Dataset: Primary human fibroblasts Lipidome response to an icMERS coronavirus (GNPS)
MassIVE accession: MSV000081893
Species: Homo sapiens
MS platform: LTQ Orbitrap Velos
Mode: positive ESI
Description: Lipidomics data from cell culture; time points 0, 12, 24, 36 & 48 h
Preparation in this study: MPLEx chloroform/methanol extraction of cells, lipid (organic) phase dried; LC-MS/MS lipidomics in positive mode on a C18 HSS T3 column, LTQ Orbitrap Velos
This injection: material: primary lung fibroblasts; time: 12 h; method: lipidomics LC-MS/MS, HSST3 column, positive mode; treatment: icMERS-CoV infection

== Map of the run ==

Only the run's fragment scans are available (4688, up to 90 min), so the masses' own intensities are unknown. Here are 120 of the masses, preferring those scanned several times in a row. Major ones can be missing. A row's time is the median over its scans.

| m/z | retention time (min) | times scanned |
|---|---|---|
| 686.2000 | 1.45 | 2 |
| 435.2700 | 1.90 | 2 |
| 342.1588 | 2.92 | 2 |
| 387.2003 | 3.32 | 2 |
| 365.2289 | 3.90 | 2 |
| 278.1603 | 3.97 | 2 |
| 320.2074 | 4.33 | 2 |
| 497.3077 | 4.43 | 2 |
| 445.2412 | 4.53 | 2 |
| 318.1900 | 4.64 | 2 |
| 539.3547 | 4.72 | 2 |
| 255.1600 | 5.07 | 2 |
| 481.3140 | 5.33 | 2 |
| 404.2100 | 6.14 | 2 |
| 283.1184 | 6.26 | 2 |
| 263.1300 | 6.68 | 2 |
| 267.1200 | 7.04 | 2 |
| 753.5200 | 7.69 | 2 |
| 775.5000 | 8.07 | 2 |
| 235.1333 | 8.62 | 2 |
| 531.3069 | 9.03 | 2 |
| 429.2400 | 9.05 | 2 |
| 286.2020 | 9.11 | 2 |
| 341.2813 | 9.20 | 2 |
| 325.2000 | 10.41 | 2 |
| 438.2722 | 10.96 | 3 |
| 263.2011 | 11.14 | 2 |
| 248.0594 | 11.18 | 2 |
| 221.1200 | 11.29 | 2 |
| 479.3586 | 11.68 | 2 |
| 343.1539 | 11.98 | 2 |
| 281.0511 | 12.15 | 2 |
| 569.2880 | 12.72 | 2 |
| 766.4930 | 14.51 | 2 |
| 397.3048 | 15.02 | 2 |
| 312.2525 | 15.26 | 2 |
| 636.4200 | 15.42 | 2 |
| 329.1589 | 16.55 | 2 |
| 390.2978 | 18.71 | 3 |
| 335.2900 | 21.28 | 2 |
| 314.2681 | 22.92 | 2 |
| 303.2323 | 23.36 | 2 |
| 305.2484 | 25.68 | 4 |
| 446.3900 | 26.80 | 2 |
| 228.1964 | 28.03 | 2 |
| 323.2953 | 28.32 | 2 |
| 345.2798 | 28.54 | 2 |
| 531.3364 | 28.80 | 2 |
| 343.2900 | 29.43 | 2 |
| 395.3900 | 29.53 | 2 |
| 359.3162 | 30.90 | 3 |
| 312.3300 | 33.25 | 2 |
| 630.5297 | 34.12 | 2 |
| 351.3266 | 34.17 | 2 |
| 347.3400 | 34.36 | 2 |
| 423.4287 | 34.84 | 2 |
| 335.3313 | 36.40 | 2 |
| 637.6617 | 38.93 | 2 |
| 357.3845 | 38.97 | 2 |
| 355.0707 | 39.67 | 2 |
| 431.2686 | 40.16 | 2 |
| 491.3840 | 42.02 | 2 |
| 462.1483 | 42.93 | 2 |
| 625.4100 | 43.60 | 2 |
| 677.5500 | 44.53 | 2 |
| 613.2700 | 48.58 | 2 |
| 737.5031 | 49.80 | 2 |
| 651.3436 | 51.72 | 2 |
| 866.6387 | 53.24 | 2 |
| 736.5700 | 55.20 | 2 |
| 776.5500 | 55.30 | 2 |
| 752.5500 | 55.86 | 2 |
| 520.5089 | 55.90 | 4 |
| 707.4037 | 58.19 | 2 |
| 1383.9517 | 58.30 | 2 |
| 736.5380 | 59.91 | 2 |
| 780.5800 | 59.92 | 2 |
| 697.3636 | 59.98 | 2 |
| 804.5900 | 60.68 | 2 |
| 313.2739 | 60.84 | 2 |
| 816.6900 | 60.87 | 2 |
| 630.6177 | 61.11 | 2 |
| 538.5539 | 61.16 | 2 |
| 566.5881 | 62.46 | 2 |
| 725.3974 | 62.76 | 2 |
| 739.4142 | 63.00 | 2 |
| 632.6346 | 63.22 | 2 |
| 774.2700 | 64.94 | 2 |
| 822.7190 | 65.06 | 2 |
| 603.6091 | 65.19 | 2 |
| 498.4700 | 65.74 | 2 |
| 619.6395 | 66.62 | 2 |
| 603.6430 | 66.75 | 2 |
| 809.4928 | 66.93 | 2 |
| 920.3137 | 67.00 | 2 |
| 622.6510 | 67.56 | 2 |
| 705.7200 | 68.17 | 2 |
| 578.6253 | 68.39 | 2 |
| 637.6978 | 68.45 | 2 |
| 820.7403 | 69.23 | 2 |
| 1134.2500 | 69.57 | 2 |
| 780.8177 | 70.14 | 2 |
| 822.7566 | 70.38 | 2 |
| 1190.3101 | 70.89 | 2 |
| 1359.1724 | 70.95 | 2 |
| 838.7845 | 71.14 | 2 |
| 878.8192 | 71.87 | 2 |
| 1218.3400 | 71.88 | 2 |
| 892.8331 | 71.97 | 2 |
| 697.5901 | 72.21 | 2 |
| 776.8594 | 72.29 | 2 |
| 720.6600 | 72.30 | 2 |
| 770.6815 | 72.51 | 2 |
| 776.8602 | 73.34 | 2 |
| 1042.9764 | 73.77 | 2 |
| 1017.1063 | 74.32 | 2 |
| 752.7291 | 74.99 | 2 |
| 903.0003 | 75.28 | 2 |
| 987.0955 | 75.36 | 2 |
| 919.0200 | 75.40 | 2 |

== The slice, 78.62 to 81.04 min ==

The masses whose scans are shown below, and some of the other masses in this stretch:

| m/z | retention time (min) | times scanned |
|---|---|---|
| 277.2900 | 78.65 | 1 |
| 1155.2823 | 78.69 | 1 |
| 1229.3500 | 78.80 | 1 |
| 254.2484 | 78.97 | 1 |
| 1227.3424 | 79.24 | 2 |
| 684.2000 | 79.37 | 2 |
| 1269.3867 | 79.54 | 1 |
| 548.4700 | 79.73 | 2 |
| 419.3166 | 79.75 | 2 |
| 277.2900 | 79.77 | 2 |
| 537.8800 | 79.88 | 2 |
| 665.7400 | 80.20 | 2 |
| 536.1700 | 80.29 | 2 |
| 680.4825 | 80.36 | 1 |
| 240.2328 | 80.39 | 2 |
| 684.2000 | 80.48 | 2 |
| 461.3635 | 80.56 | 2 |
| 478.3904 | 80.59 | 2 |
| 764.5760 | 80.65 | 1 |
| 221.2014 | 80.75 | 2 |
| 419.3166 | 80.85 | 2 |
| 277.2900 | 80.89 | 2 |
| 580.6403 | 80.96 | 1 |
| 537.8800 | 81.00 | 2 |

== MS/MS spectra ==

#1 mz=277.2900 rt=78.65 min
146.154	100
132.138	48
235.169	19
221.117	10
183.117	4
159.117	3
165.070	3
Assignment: No confident formula. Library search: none.

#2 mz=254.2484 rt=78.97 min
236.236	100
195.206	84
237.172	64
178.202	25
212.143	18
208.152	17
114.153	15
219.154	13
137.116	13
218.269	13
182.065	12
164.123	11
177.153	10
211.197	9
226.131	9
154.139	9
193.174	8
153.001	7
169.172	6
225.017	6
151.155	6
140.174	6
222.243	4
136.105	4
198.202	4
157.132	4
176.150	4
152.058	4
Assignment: Tentative composition C16H32NO+. Much of the strong signal is not assigned to this ion.

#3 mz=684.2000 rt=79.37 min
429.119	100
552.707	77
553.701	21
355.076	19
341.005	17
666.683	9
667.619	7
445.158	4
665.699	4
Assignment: Likely siloxane background ion. A better scan would help confirm this.

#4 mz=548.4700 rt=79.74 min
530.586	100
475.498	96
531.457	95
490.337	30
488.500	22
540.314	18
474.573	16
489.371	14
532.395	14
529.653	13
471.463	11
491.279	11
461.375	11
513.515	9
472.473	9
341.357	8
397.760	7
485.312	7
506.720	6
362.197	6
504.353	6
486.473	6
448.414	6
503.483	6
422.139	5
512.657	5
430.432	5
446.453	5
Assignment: Tentative composition C34H62NO4+. A better scan would help confirm this. Much of the strong signal is not assigned to this ion.

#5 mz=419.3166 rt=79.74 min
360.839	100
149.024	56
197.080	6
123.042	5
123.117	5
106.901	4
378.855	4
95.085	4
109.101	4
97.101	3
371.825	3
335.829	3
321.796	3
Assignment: Likely formula C26H42O4 ([M+H]+, ion C26H43O4+). Much of the strong signal is not assigned to this ion.

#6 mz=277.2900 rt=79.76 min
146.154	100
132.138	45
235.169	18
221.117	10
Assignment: No confident formula. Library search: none.

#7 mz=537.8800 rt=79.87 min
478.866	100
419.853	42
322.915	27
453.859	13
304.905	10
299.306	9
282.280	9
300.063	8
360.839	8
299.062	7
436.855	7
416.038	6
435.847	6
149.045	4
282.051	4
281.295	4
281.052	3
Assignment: Likely inorganic or metal-containing ion.

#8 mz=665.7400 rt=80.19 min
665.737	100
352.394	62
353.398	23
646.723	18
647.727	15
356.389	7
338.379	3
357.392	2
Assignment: Likely inorganic or metal-containing ion. A better scan would help confirm this.

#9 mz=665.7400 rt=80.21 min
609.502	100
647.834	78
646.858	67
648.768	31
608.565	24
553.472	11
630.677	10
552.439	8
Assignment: Likely inorganic or metal-containing ion.

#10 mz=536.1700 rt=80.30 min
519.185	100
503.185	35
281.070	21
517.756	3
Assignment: Likely siloxane background ion. A better scan would help confirm this.

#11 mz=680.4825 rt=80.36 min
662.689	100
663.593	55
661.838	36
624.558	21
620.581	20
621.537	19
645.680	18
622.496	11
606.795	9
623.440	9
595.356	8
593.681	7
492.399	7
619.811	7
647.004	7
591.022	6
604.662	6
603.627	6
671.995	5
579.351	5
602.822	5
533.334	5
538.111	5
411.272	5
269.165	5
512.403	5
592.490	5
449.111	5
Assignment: Tentative composition C42H67NO4P+. Another ion of the same compound would help confirm this.

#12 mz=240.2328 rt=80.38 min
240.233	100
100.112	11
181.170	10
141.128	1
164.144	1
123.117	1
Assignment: Tentative composition C15H30NO+.
Peak assignments: 100.112 = C6H14N+; 123.117 = C9H15+; 141.128 = C9H17O+; 240.233 = C15H30NO+ (precursor)

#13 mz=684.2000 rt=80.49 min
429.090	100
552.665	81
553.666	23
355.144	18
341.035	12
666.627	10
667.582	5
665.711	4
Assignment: Likely siloxane background ion. A better scan would help confirm this.

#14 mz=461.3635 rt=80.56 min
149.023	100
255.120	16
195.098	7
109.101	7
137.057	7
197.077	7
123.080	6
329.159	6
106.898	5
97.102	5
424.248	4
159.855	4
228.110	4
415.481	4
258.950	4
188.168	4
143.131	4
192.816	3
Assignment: Likely formula C29H48O4 ([M+H]+, ion C29H49O4+). Likely class: Benzene and substituted derivatives. A better scan would help confirm this.
Peak assignments: 97.102 = C7H13+; 109.101 = C8H13+; 123.080 = C8H11O+; 149.023 = C8H5O3+
Candidates for C29H48O4 [M+H]+, with the chance of each: 1-O-decyl 2-O-undecyl benzene-1,2-dicarboxylate, CCCCCCCCCCCOC(=O)c1ccccc1C(=O)OCCCCCCCCCC: 0.17; 2-henicosoxycarbonylbenzoic acid, CCCCCCCCCCCCCCCCCCCCCOC(=O)c1ccccc1C(=O)O: 0.13; not listed: 0.70

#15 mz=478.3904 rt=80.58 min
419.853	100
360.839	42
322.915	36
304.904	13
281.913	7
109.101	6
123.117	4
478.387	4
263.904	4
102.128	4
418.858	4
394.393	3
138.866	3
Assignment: Tentative composition C29H52NO4+. A better scan would help confirm this. Much of the strong signal is not assigned to this ion.

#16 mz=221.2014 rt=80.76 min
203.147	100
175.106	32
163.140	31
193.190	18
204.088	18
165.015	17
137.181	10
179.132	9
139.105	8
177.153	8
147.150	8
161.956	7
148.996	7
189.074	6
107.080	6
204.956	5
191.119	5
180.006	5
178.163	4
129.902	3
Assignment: No confident formula. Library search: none.

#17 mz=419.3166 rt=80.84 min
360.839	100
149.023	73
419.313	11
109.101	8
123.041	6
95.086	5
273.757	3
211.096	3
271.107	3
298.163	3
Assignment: Tentative composition C26H43O4+. A better scan would help confirm this.

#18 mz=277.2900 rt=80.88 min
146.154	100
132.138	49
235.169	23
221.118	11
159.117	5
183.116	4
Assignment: No confident formula. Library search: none.

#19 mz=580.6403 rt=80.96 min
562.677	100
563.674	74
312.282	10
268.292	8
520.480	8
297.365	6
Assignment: Likely inorganic or metal-containing ion.

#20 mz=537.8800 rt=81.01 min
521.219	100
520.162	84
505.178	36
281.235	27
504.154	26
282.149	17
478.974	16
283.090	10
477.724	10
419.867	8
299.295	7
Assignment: Likely inorganic or metal-containing ion. A better scan would help confirm this.

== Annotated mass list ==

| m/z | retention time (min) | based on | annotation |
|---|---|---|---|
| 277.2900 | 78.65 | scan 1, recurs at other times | unknown (perhaps background, or a peak's tail) |
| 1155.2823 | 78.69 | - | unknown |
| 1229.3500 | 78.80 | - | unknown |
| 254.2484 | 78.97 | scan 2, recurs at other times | tentatively C16H32NO+ (the spectrum may be mixed) (perhaps background, or a peak's tail) |
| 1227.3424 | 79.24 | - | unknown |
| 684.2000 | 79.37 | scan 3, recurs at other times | probably a siloxane background ion (perhaps background, or a peak's tail) |
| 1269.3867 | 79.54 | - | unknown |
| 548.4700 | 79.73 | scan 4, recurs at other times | tentatively C34H62NO4+ (the spectrum may be mixed) (perhaps background, or a peak's tail) |
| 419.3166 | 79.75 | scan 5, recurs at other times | probably C26H42O4 [M+H]+ (the spectrum may be mixed) (perhaps background, or a peak's tail) |
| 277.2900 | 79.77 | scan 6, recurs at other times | unknown (perhaps background, or a peak's tail) |
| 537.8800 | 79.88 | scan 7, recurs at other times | probably an inorganic or metal-containing ion (perhaps background, or a peak's tail) |
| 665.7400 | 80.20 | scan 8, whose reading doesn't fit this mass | unknown |
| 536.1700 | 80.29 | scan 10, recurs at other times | probably a siloxane background ion (perhaps background, or a peak's tail) |
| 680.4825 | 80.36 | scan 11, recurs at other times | tentatively C42H67NO4P+ (perhaps background, or a peak's tail) |
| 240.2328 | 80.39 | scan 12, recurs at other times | tentatively C15H30NO+ (perhaps background, or a peak's tail) |
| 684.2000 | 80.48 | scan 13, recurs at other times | probably a siloxane background ion (perhaps background, or a peak's tail) |
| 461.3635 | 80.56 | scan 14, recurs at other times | probably C29H48O4 [M+H]+ (perhaps background, or a peak's tail) |
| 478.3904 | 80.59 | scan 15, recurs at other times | tentatively C29H52NO4+ (the spectrum may be mixed) (perhaps background, or a peak's tail) |
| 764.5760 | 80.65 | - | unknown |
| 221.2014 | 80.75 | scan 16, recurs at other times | unknown (perhaps background, or a peak's tail) |
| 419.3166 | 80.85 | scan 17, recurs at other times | tentatively C26H43O4+ (perhaps background, or a peak's tail) |
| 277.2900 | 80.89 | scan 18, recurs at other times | unknown (perhaps background, or a peak's tail) |
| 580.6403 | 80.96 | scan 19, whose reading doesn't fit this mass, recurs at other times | unknown (perhaps background, or a peak's tail) |
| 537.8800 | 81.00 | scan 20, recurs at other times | probably an inorganic or metal-containing ion (perhaps background, or a peak's tail) |